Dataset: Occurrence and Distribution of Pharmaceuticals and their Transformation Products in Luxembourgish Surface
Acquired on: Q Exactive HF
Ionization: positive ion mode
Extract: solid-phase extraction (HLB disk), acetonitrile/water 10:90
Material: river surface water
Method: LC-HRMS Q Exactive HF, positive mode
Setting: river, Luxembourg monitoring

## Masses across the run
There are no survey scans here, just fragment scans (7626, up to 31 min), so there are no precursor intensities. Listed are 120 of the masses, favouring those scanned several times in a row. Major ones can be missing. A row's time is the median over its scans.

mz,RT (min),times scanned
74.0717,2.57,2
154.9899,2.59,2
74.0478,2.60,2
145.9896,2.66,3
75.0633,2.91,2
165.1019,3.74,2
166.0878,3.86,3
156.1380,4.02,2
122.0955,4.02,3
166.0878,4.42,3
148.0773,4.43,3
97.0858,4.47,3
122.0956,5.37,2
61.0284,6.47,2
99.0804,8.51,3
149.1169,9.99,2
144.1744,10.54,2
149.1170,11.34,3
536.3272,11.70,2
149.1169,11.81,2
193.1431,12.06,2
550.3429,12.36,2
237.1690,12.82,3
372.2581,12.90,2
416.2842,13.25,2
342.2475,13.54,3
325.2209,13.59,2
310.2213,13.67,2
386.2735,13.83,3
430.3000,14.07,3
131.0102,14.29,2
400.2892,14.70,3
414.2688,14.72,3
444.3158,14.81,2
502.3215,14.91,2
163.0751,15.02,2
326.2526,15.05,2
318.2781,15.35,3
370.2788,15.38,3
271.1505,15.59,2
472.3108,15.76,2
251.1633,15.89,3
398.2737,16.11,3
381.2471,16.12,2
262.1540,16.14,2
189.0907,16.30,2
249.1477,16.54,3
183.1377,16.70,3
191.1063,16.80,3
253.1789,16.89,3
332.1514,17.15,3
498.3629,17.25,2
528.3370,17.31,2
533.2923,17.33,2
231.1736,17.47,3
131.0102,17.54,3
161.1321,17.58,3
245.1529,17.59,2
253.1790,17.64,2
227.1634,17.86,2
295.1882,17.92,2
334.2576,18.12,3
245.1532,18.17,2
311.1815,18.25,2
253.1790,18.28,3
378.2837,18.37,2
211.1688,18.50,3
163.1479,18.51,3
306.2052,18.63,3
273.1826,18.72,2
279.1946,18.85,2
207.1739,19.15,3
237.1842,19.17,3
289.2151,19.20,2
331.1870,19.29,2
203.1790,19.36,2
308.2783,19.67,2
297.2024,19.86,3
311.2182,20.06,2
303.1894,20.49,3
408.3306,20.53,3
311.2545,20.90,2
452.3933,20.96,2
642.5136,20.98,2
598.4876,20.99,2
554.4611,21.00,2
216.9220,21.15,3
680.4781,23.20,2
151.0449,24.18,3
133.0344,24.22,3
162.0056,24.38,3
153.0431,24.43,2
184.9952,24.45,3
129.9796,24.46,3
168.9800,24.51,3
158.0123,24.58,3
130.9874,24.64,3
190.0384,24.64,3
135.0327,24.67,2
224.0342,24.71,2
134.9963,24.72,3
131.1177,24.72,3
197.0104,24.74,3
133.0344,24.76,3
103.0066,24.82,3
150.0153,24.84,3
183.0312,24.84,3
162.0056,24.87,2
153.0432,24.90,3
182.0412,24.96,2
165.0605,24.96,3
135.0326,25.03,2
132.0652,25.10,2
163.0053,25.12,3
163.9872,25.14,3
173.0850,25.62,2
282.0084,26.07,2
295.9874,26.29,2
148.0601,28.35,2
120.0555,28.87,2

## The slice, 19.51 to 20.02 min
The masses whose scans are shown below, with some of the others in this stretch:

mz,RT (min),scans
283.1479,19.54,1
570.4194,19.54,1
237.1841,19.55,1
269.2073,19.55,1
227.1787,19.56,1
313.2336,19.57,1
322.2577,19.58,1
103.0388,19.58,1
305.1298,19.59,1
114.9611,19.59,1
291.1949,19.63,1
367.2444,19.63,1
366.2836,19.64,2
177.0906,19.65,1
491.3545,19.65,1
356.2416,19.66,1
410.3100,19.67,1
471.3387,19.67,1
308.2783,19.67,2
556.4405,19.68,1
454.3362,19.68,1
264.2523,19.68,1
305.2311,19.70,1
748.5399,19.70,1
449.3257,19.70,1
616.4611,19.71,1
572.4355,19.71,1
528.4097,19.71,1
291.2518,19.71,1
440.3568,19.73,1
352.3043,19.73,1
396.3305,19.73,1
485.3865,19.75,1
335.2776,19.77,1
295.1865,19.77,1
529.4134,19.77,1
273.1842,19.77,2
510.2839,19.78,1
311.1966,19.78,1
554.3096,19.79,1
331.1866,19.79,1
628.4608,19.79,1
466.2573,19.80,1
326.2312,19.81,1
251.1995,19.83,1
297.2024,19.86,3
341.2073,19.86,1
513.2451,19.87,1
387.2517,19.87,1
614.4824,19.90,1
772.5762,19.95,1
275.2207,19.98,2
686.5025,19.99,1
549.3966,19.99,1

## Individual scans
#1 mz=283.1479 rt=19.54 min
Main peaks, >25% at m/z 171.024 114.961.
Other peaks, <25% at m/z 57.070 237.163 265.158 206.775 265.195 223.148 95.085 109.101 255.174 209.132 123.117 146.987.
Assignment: C12H28O3PS+; most likely C12H27O3PS as [M+H]+. No structure assigned.
Structure candidates for C12H27O3PS [M+H]+, most likely first:
- CCCCOP(=S)(OCCCC)OCCCC: 12%
- 1-[butoxy(butylsulfanyl)phosphoryl]oxybutane, CCCCOP(=O)(OCCCC)SCCCC: 10%
- CC(C)COP(=O)(OCC(C)C)SCC(C)C: 5%
- not listed: 73%
Assigned peaks:
- 57.070 = C4H9+
- 114.961 = H4O3PS+
- 171.024 = C4H12O3PS+

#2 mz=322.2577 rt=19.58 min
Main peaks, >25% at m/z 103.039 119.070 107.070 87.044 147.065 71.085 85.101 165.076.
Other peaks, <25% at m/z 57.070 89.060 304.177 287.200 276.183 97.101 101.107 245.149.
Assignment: C16H36NO5+; most likely C16H32O5 as [M+NH4]+. No structure assigned.
Structure candidates for C16H32O5 [M+NH4]+, most likely first:
- 2-[2-(2-decoxyethoxy)ethoxy]acetic acid, CCCCCCCCCCOCCOCCOCC(=O)O (in silico): 13%
- not listed: 87%
Assigned peaks:
- 57.070 = C4H9+
- 71.085 = C5H11+
- 85.101 = C6H13+
- 87.044 = C4H7O2+
- 89.060 = C4H9O2+
- 103.039 = C4H7O3+
- 107.070 = C4H11O3+
- 119.070 = C5H11O3+
- 147.065 = C6H11O4+
- 165.076 = C6H13O5+

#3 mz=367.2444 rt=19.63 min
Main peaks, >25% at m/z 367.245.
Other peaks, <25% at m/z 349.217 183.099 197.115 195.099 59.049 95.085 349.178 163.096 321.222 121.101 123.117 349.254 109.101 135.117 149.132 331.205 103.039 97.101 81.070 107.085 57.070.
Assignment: C19H36NaO5+; most likely C19H36O5 as [M+Na]+. No structure assigned.
Assigned peaks:
- 57.070 = C4H9+
- 59.049 = C3H7O+
- 81.070 = C6H9+
- 95.085 = C7H11+
- 97.101 = C7H13+
- 103.039 = C4H7O3+
- 107.085 = C8H11+
- 109.101 = C8H13+
- 121.101 = C9H13+
- 123.117 = C9H15+
- 135.117 = C10H15+
- 149.132 = C11H17+
- 163.096 = C7H15O4+
- 183.099 = C8H16NaO3+
- 195.099 = C9H16NaO3+
- 197.115 = C9H18NaO3+
- 367.245 = C19H36NaO5+ (precursor)

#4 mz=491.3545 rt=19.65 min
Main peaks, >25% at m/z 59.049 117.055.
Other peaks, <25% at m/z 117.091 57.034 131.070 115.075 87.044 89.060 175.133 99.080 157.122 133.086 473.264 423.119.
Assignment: Fragments with one fitting formula: 117.055 C5H9O3+, 89.060 C4H9O2+, 87.044 C4H7O2+, 59.049 C3H7O+, 57.034 C3H5O+. Candidate ion formulas, none certain: C30H51O3S+ 0.20; C26H51O8+ 0.08. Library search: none.

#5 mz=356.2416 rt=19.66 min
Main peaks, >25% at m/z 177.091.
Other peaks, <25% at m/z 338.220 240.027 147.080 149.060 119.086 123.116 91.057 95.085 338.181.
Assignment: [M+NH4]+ of C19H30O5, probably Piperonyl butoxide, CCCCOCCOCCOCc1cc2c(cc1CCC)OCO2. Class: Benzodioxoles.
Structure candidates for C19H30O5 [M+NH4]+, most likely first:
- Piperonyl butoxide, CCCCOCCOCCOCc1cc2c(cc1CCC)OCO2: 89%
- not listed: 11%
Assigned peaks:
- 147.080 = C10H11O+
- 149.060 = C9H9O2+
- 177.091 = C11H13O2+ (*Cc1cc2c(cc1CCC)OCO2)

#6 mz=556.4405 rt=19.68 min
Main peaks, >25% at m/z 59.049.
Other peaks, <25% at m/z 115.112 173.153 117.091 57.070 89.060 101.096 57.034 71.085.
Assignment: C28H62NO9+; most likely C28H58O9 as [M+NH4]+. No structure assigned. Class: Organooxygen compounds.
Structure candidates for C28H58O9 [M+NH4]+, most likely first:
- CCCCOCC(C)OCC(C)OCC(C)OCC(C)OCC(C)OCC(C)OCC(C)OCC(C)O: 49%
- CCCCOC(C)COC(C)COC(C)COC(C)COC(C)COC(C)COC(C)COC(C)CO: 8%
- not listed: 43%
Assigned peaks:
- 57.070 = C4H9+
- 59.049 = C3H7O+
- 89.060 = C4H9O2+
- 115.112 = C7H15O+
- 117.091 = C6H13O2+
- 173.153 = C10H21O2+

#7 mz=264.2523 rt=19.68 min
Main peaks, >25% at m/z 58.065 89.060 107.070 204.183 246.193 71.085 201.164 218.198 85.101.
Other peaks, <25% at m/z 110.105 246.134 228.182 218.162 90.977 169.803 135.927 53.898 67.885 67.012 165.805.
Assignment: Fragments with one fitting formula: 107.070 C4H11O3+, 58.065 C3H8N+. Formula: undetermined. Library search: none.

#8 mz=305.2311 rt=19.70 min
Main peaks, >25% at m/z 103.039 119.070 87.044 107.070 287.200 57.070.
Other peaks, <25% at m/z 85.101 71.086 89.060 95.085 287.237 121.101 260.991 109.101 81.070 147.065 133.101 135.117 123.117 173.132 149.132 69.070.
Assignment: C16H33O5+; most likely C16H32O5 as [M+H]+. No structure assigned.
Assigned peaks:
- 57.070 = C4H9+
- 69.070 = C5H9+
- 71.086 = C5H11+
- 81.070 = C6H9+
- 85.101 = C6H13+
- 87.044 = C4H7O2+
- 89.060 = C4H9O2+
- 95.085 = C7H11+
- 103.039 = C4H7O3+
- 107.070 = C4H11O3+
- 109.101 = C8H13+
- 119.070 = C5H11O3+
- 121.101 = C9H13+
- 123.117 = C9H15+
- 133.101 = C10H13+
- 135.117 = C10H15+
- 147.065 = C6H11O4+
- 149.132 = C11H17+
- 173.132 = C13H17+

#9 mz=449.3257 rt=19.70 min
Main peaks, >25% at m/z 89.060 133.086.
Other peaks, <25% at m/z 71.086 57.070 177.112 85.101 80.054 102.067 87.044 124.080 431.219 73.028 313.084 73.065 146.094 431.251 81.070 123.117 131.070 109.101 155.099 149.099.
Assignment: Fragments with one fitting formula: 89.060 C4H9O2+, 87.044 C4H7O2+, 85.101 C6H13+, 71.086 C5H11+, 57.070 C4H9+. Formula: undetermined. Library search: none.

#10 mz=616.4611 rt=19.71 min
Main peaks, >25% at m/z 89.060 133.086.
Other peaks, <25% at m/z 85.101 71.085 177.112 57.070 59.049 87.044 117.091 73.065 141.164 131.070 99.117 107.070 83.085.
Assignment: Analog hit: Polidocanol | CCCCCCCCCCCCOCCOCCOCCOCCOCCOCCOCCOCCOCCO | [M+NH4]+ | delta +15.9949 | +O. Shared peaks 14, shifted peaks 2. So [M+NH4]+ of C30H62O11. Likely change: an extra oxygen (hydroxylated or oxidized form). Treat the relationship as a lead only.
Assigned peaks:
- 57.070 = C4H9+
- 59.049 = C3H7O+
- 71.085 = C5H11+
- 73.065 = C4H9O+
- 83.085 = C6H11+
- 85.101 = C6H13+
- 87.044 = C4H7O2+
- 89.060 = C4H9O2+
- 99.117 = C7H15+
- 107.070 = C4H11O3+
- 117.091 = C6H13O2+
- 131.070 = C6H11O3+
- 133.086 = C6H13O3+
- 177.112 = C8H17O4+

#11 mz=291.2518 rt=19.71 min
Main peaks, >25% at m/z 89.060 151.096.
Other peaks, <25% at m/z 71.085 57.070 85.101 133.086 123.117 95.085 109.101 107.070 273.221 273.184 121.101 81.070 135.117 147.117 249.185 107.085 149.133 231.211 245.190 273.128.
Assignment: Tentatively 2-[2-(2-decoxyethoxy)ethoxy]ethanol, CCCCCCCCCCOCCOCCOCCO or a related isomer (C16H34O4, [M+H]+). Class: Organooxygen compounds.
Assigned peaks:
- 57.070 = C4H9+
- 71.085 = C5H11+
- 85.101 = C6H13+
- 95.085 = C7H11+
- 107.070 = C4H11O3+
- 109.101 = C8H13+
- 123.117 = C9H15+
- 151.096 = C6H15O4+

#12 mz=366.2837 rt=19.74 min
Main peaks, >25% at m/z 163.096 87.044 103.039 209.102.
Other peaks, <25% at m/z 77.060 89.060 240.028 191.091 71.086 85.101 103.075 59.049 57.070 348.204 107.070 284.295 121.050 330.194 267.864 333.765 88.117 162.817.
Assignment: Tentatively 2-[2-[2-(2-decoxyethoxy)ethoxy]ethoxy]acetic acid, CCCCCCCCCCOCCOCCOCCOCC(=O)O or a related isomer (C18H36O6, [M+NH4]+). Class: Carboxylic acids and derivatives.
Structure candidates for C18H36O6 [M+NH4]+, most likely first:
- 2-[2-[2-(2-decoxyethoxy)ethoxy]ethoxy]acetic acid, CCCCCCCCCCOCCOCCOCCOCC(=O)O: 44%
- not listed: 56%
Assigned peaks:
- 57.070 = C4H9+
- 59.049 = C3H7O+
- 71.086 = C5H11+
- 77.060 = C3H9O2+
- 85.101 = C6H13+
- 87.044 = C4H7O2+
- 89.060 = C4H9O2+
- 103.039 = C4H7O3+
- 103.075 = C5H11O2+
- 107.070 = C4H11O3+
- 121.050 = C4H9O4+
- 163.096 = C7H15O4+
- 191.091 = C8H15O5+
- 209.102 = C8H17O6+

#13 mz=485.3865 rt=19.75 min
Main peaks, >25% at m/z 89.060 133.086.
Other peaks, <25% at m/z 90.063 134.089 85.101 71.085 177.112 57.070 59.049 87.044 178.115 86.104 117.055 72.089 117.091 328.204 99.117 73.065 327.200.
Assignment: Tentatively CCCCCCCCCCOCCOCCOCCOCCOCCOCCOCCO or a related isomer (C24H50O8, [M+NH4]+). Class: Organooxygen compounds. The selected precursor is its M+1 isotope peak.

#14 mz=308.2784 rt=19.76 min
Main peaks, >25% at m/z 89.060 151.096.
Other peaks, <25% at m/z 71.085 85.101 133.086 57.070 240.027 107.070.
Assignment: Elutes with scan 11, and together they fit one molecule, C16H34O4, as [M+H]+ there and [M+NH4]+ here. The ion is then C16H38NO4+.
Structure candidates for C16H34O4 [M+NH4]+, most likely first:
- 2-[2-(2-decoxyethoxy)ethoxy]ethanol, CCCCCCCCCCOCCOCCOCCO: 49%
- 2-[2-[2-(8-methylnonoxy)ethoxy]ethoxy]ethanol, CC(C)CCCCCCCOCCOCCOCCO: 14%
- 2-[2-[2-(3-methylnonoxy)ethoxy]ethoxy]ethanol, CCCCCCC(C)CCOCCOCCOCCO: 6%
- 2-[2-[2-(7-methylnonoxy)ethoxy]ethoxy]ethanol, CCC(C)CCCCCCOCCOCCOCCO: 4%
- not listed: 27%
Assigned peaks:
- 57.070 = C4H9+
- 71.085 = C5H11+
- 85.101 = C6H13+
- 107.070 = C4H11O3+
- 151.096 = C6H15O4+

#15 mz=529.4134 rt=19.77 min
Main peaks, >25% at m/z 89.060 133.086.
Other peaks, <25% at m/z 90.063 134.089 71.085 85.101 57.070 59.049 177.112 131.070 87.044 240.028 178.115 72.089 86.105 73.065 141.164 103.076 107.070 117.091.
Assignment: Ion formula probably C26H58NO9+. The selected precursor is its M+1 isotope peak.

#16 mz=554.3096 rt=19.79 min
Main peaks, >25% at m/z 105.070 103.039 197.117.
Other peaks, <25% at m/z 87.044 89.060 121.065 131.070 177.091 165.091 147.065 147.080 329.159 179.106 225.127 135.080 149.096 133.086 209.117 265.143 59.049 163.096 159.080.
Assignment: Fragments with one fitting formula: 105.070 C8H9+, 103.039 C4H7O3+, 89.060 C4H9O2+, 87.044 C4H7O2+. Candidate ion formulas, none certain: C32H44NO7+ 0.27. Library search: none.

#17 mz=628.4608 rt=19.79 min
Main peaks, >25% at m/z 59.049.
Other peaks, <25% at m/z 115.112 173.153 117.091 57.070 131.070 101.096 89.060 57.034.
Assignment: Fragments with one fitting formula: 59.049 C3H7O+, 57.070 C4H9+. Candidate ion formulas, none certain: C31H66NO11+ 0.09. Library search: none.

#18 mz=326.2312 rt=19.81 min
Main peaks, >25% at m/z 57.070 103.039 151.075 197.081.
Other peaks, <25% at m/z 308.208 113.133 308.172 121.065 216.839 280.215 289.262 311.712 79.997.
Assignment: C18H32NO4+; most likely C18H28O4 as [M+NH4]+. No structure assigned.
Structure candidates for C18H28O4 [M+NH4]+, most likely first:
- CC(C)(C)CC(C)(C)c1ccc(OCCOCC(=O)O)cc1: 22%
- not listed: 78%
Assigned peaks:
- 57.070 = C4H9+
- 103.039 = C4H7O3+
- 113.133 = C8H17+
- 121.065 = C8H9O+
- 151.075 = C9H11O2+
- 197.081 = C10H13O4+

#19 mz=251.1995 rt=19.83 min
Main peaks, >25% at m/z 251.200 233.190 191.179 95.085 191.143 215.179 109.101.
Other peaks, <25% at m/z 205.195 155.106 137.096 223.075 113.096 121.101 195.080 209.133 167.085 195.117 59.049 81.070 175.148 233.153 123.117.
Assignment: C16H27O2+; most likely C16H26O2 as [M+H]+. No structure assigned.
Structure candidates for C16H26O2 [M+H]+, most likely first:
- Sclareolide, CC1(C)CCCC2(C)C1CCC1(C)OC(=O)CC12: 35%
- CC1CCC2=C(CCCC2(C)C)C1(C)CC(=O)O: 6%
- CC1CCC2C(C)(C)CCCC23OC(=O)CC13C: 5%
- CC1CCC2C(C)(C)CCCC23CC(=O)OC13C: 5%
- CC1CC2C(C)(C)CCCC2(C)C2CC(=O)OC12: 4%
- not listed: 45%
Assigned peaks:
- 59.049 = C3H7O+
- 81.070 = C6H9+
- 95.085 = C7H11+
- 109.101 = C8H13+
- 113.096 = C7H13O+
- 121.101 = C9H13+
- 123.117 = C9H15+
- 137.096 = C9H13O+
- 155.106 = C9H15O2+ (C7H12 lost)
- 175.148 = C13H19+ (C3H8O2 lost)
- 191.143 = C13H19O+ (C3H8O lost)
- 191.179 = C14H23+ (C2H4O2 lost)
- 205.195 = C15H25+ (CH2O2 lost)
- 215.179 = C16H23+ (2 H2O lost)
- 233.190 = C16H25O+ (H2O lost)
- 251.200 = C16H27O2+ (precursor)

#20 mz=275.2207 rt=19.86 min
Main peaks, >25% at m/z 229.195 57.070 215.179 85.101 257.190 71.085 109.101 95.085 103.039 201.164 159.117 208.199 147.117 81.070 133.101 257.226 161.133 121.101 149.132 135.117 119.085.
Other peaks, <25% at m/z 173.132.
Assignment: Fragments with one fitting formula: 103.039 C4H7O3+, 85.101 C6H13+, 71.085 C5H11+, 57.070 C4H9+. Formula: undetermined. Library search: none.

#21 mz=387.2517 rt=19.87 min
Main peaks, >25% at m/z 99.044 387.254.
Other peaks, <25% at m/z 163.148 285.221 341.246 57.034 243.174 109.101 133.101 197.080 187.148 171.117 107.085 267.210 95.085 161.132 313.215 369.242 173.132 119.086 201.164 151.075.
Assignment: Ion formula C24H35O4+; adduct and structure open.
Assigned peaks:
- 57.034 = C3H5O+
- 95.085 = C7H11+
- 99.044 = C5H7O2+
- 107.085 = C8H11+
- 109.101 = C8H13+
- 119.086 = C9H11+
- 133.101 = C10H13+
- 151.075 = C9H11O2+
- 161.132 = C12H17+
- 163.148 = C12H19+
- 171.117 = C13H15+
- 173.132 = C13H17+
- 187.148 = C14H19+
- 197.080 = C10H13O4+
- 201.164 = C15H21+
- 243.174 = C17H23O+
- 267.210 = C20H27+
- 285.221 = C20H29O+
- 313.215 = C21H29O2+ (C3H6O2 lost)
- 341.246 = C23H33O2+ (CH2O2 lost)
- 369.242 = C24H33O3+ (H2O lost)
- 387.254 = C24H35O4+ (precursor)

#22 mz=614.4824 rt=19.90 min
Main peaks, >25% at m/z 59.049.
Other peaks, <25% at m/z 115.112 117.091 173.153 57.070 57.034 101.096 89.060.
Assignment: C31H68NO10+; most likely C31H64O10 as [M+NH4]+. No structure assigned. Class: Organooxygen compounds.
Structure candidates for C31H64O10 [M+NH4]+, most likely first:
- CCCCOCC(C)OCC(C)OCC(C)OCC(C)OCC(C)OCC(C)OCC(C)OCC(C)OCC(C)O: 46%
- CCCCOC(C)COC(C)COC(C)COC(C)COC(C)COC(C)COC(C)COC(C)COC(C)CO: 9%
- not listed: 45%
Assigned peaks:
- 57.070 = C4H9+
- 59.049 = C3H7O+
- 115.112 = C7H15O+
- 117.091 = C6H13O2+
- 173.153 = C10H21O2+

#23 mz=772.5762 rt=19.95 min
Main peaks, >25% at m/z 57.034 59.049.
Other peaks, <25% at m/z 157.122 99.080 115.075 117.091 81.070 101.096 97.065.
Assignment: C39H82NO13+; most likely C39H78O13 as [M+NH4]+. No structure assigned.
Structure candidates for C39H78O13 [M+NH4]+, most likely first:
- C=CCOCC(C)OCC(C)OCC(C)OCC(C)OCC(C)OCC(C)OCC(C)OCC(C)OCC(C)OCC(C)OCC(C)OCC(C)O (in silico): 13%
- C=CCOC(C)COC(C)COC(C)COC(C)COC(C)COC(C)COC(C)COC(C)COC(C)COC(C)COC(C)COC(C)CO (in silico): 6%
- not listed: 81%
Assigned peaks:
- 57.034 = C3H5O+
- 59.049 = C3H7O+
- 81.070 = C6H9+
- 99.080 = C6H11O+
- 115.075 = C6H11O2+
- 117.091 = C6H13O2+
- 157.122 = C9H17O2+

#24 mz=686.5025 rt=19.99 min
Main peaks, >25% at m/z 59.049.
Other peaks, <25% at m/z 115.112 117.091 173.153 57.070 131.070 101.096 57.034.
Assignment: Fragments with one fitting formula: 59.049 C3H7O+, 57.070 C4H9+. Candidate ion formulas, none certain: C34H72NO12+ 0.08. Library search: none.

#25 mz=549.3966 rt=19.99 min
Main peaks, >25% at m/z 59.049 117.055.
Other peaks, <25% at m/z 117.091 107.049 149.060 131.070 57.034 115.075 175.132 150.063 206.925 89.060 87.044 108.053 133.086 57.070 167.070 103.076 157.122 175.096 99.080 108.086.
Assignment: Fragments with one fitting formula: 117.055 C5H9O3+, 59.049 C3H7O+, 57.034 C3H5O+. Candidate ion formulas, none certain: C29H57O9+ 0.13. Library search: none.

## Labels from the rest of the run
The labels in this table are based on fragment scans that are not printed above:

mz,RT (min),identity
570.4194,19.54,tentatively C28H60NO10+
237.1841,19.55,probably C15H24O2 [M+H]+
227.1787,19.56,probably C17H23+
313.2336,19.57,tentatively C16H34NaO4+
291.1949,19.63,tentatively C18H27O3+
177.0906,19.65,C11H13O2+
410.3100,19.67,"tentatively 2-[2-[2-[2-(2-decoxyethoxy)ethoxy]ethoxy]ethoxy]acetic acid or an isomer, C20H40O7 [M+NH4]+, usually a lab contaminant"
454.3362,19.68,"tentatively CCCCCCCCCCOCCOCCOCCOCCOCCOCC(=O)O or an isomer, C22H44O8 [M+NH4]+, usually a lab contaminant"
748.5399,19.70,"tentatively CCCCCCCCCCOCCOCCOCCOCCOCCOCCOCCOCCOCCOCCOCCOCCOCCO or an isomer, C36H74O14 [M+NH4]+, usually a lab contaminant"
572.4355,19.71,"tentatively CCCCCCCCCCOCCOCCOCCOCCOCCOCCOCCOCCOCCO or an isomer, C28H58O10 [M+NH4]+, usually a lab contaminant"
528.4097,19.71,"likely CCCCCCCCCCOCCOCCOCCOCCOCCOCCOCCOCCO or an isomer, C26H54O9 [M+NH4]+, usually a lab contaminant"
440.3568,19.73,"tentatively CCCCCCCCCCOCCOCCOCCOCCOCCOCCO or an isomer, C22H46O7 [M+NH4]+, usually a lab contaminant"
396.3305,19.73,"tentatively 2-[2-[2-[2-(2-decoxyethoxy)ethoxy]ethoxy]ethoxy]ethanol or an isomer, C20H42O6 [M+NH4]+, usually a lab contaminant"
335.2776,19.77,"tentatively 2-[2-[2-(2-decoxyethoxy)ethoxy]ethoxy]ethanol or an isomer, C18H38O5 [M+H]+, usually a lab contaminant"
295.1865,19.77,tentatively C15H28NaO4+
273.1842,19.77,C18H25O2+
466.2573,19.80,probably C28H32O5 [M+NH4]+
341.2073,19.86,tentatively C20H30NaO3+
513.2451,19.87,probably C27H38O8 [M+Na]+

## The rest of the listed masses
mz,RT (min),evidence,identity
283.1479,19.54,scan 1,probably C12H27O3PS [M+H]+
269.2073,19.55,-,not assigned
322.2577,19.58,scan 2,"probably C16H32O5 [M+NH4]+, in a PEG-type series, so probably a contaminant"
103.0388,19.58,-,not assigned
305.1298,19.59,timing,probably [M+Na]+ of the molecule that gives 283.1479 (C12H27O3PS)
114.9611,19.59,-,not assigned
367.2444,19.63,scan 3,probably C19H36O5 [M+Na]+
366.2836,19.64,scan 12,"tentatively 2-[2-[2-(2-decoxyethoxy)ethoxy]ethoxy]acetic acid or an isomer, C18H36O6 [M+NH4]+, usually a lab contaminant"
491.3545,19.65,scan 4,not assigned
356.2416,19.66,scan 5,"likely Piperonyl butoxide, C19H30O5 [M+NH4]+"
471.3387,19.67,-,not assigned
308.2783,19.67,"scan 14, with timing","probably [M+NH4]+ of the molecule that gives 291.2518 (tentatively 2-[2-(2-decoxyethoxy)ethoxy]ethanol or an isomer), usually a lab contaminant"
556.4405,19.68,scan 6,"probably C28H58O9 [M+NH4]+, in a PEG-type series, so probably a contaminant"
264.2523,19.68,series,"probably an ethoxylated polymer, one of a series 44.026 Da apart in neutral mass"
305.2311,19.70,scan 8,probably C16H32O5 [M+H]+
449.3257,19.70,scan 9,not assigned
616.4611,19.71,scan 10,"probably C30H62O11 [M+NH4]+, in a PEG-type series, so probably a contaminant"
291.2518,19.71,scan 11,"tentatively 2-[2-(2-decoxyethoxy)ethoxy]ethanol or an isomer, C16H34O4 [M+H]+, usually a lab contaminant"
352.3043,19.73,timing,"probably [M+NH4]+ of the molecule that gives 335.2776 (C18H38O5), usually a lab contaminant"
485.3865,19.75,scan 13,perhaps an isotope peak of C24H54NO8+
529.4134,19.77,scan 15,perhaps an isotope peak of C26H58NO9+
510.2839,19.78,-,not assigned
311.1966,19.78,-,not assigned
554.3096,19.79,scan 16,not assigned
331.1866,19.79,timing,probably [M+Na]+ of the molecule that gives 326.2312 (C18H28O4)
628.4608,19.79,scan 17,not assigned
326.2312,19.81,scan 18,probably C18H28O4 [M+NH4]+
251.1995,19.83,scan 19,probably C16H26O2 [M+H]+
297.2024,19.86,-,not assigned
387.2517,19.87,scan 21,C24H35O4+
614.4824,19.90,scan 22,"probably C31H64O10 [M+NH4]+, in a PEG-type series, so probably a contaminant"
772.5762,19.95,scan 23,probably C39H78O13 [M+NH4]+
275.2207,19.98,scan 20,not assigned
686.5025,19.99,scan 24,not assigned
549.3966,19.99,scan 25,not assigned

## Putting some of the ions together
- At 19.54 min, 2 masses probably come from one molecule, C12H27O3PS: 283.1479 [M+H]+ and 305.1298 [M+Na]+.
- At 19.71 min, 2 masses probably come from one molecule, tentatively 2-[2-(2-decoxyethoxy)ethoxy]ethanol or an isomer (C16H34O4), usually a lab contaminant: 291.2518 [M+H]+ and 308.2783 [M+NH4]+.
- At 19.77 min, 2 masses probably come from one molecule, tentatively 2-[2-[2-(2-decoxyethoxy)ethoxy]ethoxy]ethanol or an isomer (C18H38O5), usually a lab contaminant: 335.2776 [M+H]+ and 352.3043 [M+NH4]+.
- At 19.81 min, 2 masses probably come from one molecule, C18H28O4: 326.2312 [M+NH4]+ and 331.1866 [M+Na]+.